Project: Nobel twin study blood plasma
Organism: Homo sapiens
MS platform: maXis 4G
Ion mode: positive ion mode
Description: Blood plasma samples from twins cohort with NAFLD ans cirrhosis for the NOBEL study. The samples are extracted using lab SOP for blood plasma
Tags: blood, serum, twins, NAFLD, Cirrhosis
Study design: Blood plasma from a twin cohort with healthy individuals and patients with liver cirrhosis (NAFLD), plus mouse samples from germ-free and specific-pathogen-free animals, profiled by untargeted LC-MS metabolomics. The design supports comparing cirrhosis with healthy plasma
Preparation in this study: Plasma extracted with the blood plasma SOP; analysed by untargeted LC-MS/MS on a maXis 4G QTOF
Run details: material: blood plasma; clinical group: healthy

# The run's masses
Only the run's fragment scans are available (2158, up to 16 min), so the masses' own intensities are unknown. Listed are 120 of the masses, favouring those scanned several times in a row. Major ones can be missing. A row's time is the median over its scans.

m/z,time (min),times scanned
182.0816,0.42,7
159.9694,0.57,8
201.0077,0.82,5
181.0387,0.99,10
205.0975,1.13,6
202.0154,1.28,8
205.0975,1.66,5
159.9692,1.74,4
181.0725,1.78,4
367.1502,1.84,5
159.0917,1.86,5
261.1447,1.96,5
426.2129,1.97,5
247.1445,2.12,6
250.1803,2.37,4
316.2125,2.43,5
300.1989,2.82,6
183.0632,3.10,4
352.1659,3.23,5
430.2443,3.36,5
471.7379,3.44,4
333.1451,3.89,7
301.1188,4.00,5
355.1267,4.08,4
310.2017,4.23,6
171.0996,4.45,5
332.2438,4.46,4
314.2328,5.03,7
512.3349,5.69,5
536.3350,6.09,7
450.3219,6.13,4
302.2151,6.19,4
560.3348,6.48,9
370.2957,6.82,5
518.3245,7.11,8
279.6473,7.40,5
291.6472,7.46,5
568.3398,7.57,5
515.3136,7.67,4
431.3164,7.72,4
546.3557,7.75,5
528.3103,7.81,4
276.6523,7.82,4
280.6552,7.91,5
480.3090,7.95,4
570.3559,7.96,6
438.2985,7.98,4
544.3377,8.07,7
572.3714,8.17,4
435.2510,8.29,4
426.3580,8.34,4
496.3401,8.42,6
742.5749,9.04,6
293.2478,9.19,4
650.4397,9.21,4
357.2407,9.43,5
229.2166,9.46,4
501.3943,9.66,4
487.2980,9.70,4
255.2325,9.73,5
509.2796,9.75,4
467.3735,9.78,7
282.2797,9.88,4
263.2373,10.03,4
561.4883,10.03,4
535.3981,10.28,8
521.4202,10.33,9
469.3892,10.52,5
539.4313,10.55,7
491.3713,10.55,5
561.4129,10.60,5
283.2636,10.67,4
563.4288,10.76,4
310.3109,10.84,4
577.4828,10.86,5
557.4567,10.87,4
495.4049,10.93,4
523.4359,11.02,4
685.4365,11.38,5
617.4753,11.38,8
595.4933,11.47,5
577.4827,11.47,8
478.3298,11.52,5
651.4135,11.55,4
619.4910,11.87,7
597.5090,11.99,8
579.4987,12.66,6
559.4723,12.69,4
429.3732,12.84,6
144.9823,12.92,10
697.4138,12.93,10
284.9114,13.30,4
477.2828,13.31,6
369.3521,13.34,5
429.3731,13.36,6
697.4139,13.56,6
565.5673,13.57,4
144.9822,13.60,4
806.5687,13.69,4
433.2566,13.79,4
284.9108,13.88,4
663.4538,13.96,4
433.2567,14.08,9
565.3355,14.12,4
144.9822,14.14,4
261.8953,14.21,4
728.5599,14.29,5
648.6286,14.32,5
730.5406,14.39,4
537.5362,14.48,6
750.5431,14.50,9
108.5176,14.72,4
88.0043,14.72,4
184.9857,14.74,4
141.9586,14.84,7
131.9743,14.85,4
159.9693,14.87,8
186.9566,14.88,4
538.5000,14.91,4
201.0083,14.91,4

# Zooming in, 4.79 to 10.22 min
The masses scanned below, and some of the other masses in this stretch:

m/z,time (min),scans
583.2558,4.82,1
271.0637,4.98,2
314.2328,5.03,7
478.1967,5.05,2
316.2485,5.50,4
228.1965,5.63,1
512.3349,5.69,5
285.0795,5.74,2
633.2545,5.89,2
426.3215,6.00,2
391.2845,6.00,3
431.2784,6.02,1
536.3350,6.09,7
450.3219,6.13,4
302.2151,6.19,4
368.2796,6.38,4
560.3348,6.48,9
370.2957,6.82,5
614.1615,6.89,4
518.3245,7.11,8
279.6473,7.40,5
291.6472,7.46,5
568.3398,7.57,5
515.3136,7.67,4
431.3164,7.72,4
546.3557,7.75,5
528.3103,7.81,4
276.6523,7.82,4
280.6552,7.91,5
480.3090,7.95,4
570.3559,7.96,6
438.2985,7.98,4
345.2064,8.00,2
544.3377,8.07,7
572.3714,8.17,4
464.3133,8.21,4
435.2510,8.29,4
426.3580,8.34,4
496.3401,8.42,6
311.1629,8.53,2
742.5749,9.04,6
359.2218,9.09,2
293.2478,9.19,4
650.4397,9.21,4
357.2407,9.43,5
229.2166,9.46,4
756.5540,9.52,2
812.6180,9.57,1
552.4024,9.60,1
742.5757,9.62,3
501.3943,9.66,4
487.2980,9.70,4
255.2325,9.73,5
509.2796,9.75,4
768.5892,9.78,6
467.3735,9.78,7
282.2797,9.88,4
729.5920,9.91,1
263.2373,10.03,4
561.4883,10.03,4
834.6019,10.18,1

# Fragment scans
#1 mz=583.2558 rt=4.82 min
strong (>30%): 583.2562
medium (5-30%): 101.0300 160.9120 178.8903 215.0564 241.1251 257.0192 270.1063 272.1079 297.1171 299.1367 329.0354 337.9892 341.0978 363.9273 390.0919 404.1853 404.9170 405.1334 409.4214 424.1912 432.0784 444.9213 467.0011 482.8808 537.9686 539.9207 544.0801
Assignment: Best ion formula, uncertain: C33H35N4O6+.

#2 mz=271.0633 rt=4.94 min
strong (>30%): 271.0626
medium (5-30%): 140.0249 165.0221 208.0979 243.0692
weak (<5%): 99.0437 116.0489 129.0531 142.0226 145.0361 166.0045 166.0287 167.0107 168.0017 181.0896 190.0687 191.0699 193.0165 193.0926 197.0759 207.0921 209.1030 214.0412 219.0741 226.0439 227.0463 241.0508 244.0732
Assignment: [M+H]+ of C15H11ClN2O; best candidate, uncertain: Nordiazepam, OC1=Nc2ccc(Cl)cc2C(c2ccccc2)=NC1. This scan alone may not settle the call. Estimated probability 0.52.
Annotated peaks:
- 271.0626 precursor
- 243.0692 C14H12ClN2+
- 214.0412 C13H9ClN+
- 207.0921 C14H11N2+
- 193.0165 C9H6ClN2O+
- 181.0896 C13H11N+•
- 166.0045 C8H5ClNO+
- 165.0221 C8H6ClN2+
- 116.0489 C8H6N+
Structure candidates for C15H11ClN2O [M+H]+, most likely first:
- Nordiazepam, OC1=Nc2ccc(Cl)cc2C(c2ccccc2)=NC1 (0.52)
- 5-(2-chlorophenyl)-1,3-dihydro-1,4-benzodiazepin-2-one, O=C1CN=C(c2ccccc2Cl)c2ccccc2N1 (0.11)
- 8-chloro-5-phenyl-1,3-dihydro-1,4-benzodiazepin-2-one, O=C1CN=C(c2ccccc2)c2ccc(Cl)cc2N1 (0.06)
- 6-chloro-5-phenyl-1,3-dihydro-1,4-benzodiazepin-2-one, O=C1CN=C(c2ccccc2)c2c(Cl)cccc2N1 (0.04)
- other (0.27)

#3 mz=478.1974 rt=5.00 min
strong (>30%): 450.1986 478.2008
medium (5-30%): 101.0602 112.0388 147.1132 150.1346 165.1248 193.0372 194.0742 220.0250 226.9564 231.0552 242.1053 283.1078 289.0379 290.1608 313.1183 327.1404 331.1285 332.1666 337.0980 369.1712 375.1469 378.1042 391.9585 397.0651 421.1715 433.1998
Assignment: By mass alone: 147.1132 C6H15N2O2+, 112.0388 C5H6NO2+, 101.0602 C5H9O2+.

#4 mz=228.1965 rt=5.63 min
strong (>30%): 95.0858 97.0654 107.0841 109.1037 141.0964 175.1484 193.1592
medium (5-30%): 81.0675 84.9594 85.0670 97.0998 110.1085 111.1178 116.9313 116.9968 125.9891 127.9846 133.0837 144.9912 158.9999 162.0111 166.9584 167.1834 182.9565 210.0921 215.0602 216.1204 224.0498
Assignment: Mass differences fit H2O + NH3 to 193.1592. By mass alone: 95.0858 C7H11+. Formula candidates: C13H26NO2+, score 0.18.

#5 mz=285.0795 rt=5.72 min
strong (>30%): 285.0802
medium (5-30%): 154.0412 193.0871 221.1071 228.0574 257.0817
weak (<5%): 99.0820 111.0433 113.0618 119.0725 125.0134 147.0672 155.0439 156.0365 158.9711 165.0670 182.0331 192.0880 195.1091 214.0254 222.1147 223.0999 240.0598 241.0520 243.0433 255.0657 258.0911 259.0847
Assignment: Ion C16H14ClN2O+, likely [M+H]+ of C16H13ClN2O; structure open.

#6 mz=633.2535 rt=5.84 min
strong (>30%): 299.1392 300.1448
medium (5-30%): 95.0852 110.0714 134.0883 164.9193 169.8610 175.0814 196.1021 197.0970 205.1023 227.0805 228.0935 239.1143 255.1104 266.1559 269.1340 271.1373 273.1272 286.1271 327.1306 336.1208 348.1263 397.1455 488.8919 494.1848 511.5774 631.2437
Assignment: By mass alone: 110.0714 C5H8N3+, 95.0852 C7H11+.

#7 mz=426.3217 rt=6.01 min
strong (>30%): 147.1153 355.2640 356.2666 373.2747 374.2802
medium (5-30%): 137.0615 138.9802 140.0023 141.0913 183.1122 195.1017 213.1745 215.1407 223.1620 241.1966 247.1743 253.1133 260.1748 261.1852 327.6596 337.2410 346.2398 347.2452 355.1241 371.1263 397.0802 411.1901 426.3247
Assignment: Likely cholic acid, CC(CCC(=O)O)C1CCC2C3C(O)CC4CC(O)CCC4(C)C3CC(O)C12C or a close isomer (C24H40O5, [M+NH4]+). Estimated probability 0.83.
Annotated peaks:
- 426.3247 precursor
- 373.2747 C24H37O3+
- 355.2640 C24H35O2+
- 347.2452 C21H33NO3+•
- 195.1017 C11H15O3+
- 141.0913 C8H13O2+
Structure candidates for C24H40O5 [M+NH4]+, most likely first:
- cholic acid, CC(CCC(=O)O)C1CCC2C3C(O)CC4CC(O)CCC4(C)C3CC(O)C12C (0.35)
- 1,3,12-Trihydroxycholan-24-oic acid, CC(CCC(=O)O)C1CCC2C3CCC4CC(O)CC(O)C4(C)C3CC(O)C12C (0.05)
- other (0.60)

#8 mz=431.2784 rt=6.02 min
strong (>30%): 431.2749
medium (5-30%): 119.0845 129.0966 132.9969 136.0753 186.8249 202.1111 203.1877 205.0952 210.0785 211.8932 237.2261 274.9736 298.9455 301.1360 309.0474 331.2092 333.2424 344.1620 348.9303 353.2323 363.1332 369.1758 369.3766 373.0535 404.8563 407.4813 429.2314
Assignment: Elutes with scan 7, and the two masses fit one molecule, C24H40O5, as [M+NH4]+ there and [M+Na]+ here. Without that clue: Mass differences fit C6H6 to 353.2323. By mass alone: 136.0753 C8H10NO+.

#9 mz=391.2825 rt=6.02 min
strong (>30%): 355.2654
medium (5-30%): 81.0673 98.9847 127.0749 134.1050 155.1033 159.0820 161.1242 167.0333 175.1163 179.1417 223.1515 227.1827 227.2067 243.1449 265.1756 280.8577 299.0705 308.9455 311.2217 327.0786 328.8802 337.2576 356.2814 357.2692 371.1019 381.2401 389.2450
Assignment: Elutes with scan 7, and the two masses fit one molecule, C24H40O5, as [M+NH4]+ there and [M+H-H2O]+ here. Going by this scan only: By mass alone: 127.0749 C7H11O2+.

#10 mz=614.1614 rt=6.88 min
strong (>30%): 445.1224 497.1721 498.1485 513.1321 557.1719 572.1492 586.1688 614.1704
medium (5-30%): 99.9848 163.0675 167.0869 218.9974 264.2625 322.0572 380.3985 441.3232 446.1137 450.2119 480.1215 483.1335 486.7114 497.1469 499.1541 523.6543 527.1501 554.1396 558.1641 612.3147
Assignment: Mass differences fit C2H2O to 572.1492, C2H4O2 to 554.1396.

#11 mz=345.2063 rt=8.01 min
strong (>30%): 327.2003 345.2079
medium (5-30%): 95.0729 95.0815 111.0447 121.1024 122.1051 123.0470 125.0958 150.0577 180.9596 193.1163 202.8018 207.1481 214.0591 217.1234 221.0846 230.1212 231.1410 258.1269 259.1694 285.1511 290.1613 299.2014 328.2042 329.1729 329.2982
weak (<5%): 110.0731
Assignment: Ion C21H29O4+, likely [M+H]+ of C21H28O4; structure open.

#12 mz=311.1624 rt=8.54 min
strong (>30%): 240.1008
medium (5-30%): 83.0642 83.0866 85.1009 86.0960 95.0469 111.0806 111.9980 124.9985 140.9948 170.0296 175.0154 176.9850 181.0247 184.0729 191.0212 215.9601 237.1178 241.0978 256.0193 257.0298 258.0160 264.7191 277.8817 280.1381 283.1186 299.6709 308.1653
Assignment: By mass alone: 111.0806 C7H11O+, 86.0960 C5H12N+, 85.1009 C6H13+.

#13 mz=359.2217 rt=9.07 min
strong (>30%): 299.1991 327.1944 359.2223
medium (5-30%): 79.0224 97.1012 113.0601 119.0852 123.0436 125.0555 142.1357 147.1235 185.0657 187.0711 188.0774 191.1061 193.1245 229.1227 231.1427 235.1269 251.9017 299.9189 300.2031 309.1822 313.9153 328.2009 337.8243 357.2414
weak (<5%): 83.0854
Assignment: Ion C22H31O4+, likely [M+H]+ of C22H30O4; structure open. Estimated probability 0.80.
Annotated peaks:
- 359.2223 precursor
- 327.1944 C21H27O3+
- 229.1227 C15H17O2+
- 191.1061 C12H15O2+
- 123.0436 C7H7O2+
- 119.0852 C9H11+
- 113.0601 C6H9O2+
- 97.1012 C7H13+
- 83.0854 C6H11+

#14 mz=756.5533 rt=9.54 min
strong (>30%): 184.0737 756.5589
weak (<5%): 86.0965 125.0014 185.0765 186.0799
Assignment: phosphatidylcholine; PC 34:3; C42H78NO8P; [M+H]+. Sum composition; the individual chains are not resolved.
Annotated peaks:
- 756.5589 precursor
- 184.0737 C5H15NO4P+

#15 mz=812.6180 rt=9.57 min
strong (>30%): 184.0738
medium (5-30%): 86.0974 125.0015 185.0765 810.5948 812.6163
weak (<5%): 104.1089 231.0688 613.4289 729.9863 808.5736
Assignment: Fragments are those of a phosphatidylcholine. Mass fits PC 38:3, C46H86NO8P, as [M+H]+.
Annotated peaks:
- 812.6163 precursor
- 184.0738 C5H15NO4P+
- 86.0974 C5H12N+

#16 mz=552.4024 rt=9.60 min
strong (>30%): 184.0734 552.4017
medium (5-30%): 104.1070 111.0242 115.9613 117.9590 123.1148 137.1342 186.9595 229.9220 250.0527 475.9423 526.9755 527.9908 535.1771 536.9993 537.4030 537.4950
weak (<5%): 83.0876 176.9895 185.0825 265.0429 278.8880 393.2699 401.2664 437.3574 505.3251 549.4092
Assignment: lysophosphatidylcholine; LPC 20:0; C28H58NO7P; [M+H]+. Branching and the place of the chain on the backbone are not determined.
Annotated peaks:
- 552.4017 precursor
- 401.2664 C18H42O7P+
- 184.0734 C5H15NO4P+
- 104.1070 C5H14NO+

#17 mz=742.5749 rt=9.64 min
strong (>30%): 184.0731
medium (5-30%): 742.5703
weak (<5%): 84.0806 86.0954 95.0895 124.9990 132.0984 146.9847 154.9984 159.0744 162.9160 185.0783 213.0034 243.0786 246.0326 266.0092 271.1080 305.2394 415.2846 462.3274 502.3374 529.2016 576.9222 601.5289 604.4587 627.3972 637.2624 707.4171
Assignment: Level 3: PC O-34:3 | C42H80NO7P | [M+H]+.
Annotated peaks:
- 742.5703 precursor
- 184.0731 C5H15NO4P+

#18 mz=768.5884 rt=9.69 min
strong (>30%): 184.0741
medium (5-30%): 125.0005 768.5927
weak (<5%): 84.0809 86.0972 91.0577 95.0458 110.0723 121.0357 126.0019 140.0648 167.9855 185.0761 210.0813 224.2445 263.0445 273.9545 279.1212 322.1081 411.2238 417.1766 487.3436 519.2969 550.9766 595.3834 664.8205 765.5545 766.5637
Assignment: Level 3: PC O-36:4 | C44H82NO7P | [M+H]+. Sum composition; the individual chains are not resolved.
Annotated peaks:
- 768.5927 precursor
- 184.0741 C5H15NO4P+
- 125.0005 C2H6O4P+

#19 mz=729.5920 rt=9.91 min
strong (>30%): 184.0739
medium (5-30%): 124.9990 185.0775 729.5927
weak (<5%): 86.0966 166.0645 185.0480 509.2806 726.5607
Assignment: Lipid: SM 36:2;O2 (C41H81N2O6P, [M+H]+).
Annotated peaks:
- 729.5927 precursor
- 184.0739 C5H15NO4P+

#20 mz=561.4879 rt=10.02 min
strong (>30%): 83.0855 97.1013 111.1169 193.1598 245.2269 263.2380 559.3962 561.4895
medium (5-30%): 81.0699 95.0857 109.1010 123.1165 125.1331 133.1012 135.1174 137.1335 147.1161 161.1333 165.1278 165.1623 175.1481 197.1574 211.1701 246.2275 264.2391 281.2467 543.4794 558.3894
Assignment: The ion is C36H65O4+. Estimated probability 1.00.
Annotated peaks:
- 561.4895 precursor
- 281.2467 C18H33O2+
- 263.2380 C18H31O+
- 245.2269 C18H29+
- 211.1701 C13H23O2+
- 175.1481 C13H19+
- 165.1278 C11H17O+
- 161.1333 C12H17+
- 147.1161 C11H15+
- 137.1335 C10H17+
- 135.1174 C10H15+
- 133.1012 C10H13+
- 125.1331 C9H17+
- 123.1165 C9H15+
- 111.1169 C8H15+
- 109.1010 C8H13+
- 97.1013 C7H13+
- 95.0857 C7H11+
- 83.0855 C6H11+
- 81.0699 C6H9+

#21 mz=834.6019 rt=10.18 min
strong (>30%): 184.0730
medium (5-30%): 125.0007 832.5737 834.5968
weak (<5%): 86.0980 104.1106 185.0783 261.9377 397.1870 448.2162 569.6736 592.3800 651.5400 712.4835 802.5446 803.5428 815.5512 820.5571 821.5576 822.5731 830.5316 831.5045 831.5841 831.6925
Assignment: Lipid: PC 40:6 (C48H84NO8P, [M+H]+). Sum composition; the individual chains are not resolved.
Annotated peaks:
- 834.5968 precursor
- 184.0730 C5H15NO4P+
- 125.0007 C2H6O4P+

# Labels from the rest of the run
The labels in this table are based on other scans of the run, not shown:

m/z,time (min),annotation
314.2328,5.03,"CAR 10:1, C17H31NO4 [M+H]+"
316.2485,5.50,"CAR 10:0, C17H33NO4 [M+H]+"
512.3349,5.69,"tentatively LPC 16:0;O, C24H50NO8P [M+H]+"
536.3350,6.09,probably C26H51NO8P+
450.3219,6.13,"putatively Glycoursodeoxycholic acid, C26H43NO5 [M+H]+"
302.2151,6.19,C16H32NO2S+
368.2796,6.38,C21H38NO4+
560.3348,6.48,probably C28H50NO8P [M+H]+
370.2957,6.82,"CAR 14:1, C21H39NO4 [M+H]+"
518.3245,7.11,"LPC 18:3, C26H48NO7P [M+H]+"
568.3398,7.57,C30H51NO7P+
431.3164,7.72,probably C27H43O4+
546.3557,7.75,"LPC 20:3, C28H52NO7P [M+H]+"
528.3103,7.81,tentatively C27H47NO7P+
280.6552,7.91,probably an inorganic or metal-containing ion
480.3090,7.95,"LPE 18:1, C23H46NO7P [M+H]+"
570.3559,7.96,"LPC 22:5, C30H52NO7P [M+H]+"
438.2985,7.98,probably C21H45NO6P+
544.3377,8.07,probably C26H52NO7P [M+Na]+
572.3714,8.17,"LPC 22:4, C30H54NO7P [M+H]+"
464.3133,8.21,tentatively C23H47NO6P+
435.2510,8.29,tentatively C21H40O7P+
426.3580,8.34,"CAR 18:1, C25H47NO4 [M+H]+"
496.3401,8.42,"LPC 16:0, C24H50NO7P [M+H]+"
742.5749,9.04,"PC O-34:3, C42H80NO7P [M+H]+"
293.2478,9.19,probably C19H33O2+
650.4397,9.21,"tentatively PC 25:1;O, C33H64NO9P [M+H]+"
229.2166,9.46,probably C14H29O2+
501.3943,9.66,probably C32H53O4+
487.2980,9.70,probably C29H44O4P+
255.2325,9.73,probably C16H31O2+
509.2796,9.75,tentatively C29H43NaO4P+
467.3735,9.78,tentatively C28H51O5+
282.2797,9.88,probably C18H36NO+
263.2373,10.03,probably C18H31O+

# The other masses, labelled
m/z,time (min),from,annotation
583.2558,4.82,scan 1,tentatively C33H35N4O6+
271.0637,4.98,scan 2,"tentatively Nordiazepam, C15H11ClN2O [M+H]+"
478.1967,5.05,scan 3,unassigned
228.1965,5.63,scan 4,unassigned
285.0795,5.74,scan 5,probably C16H13ClN2O [M+H]+
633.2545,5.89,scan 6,unassigned
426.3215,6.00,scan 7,"likely cholic acid or an isomer, C24H40O5 [M+NH4]+"
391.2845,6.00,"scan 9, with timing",probably [M+H-H2O]+ of the molecule that gives 426.3215 (likely cholic acid or an isomer)
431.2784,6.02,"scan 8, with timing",probably [M+Na]+ of the molecule that gives 426.3215 (likely cholic acid or an isomer)
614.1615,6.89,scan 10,unassigned
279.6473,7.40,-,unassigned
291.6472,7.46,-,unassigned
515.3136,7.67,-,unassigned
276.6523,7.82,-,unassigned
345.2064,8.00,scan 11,probably C21H28O4 [M+H]+
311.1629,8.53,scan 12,unassigned
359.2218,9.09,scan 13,probably C22H30O4 [M+H]+
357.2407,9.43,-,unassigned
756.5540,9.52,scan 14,"PC 34:3, C42H78NO8P [M+H]+"
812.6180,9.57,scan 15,"PC 38:3, C46H86NO8P [M+H]+"
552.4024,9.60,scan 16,"LPC 20:0, C28H58NO7P [M+H]+"
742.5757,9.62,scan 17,"PC O-34:3, C42H80NO7P [M+H]+"
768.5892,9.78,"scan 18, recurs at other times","PC O-36:4, C44H82NO7P [M+H]+ (perhaps background, or a peak's tail)"
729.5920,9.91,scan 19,"SM 36:2;O2, C41H81N2O6P [M+H]+"
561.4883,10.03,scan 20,C36H65O4+
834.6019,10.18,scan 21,"PC 40:6, C48H84NO8P [M+H]+"

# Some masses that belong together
- At 6.00 min, 3 masses probably come from one molecule, likely cholic acid or an isomer (C24H40O5): 426.3215 [M+NH4]+, 431.2784 [M+Na]+ and 391.2845 [M+H-H2O]+.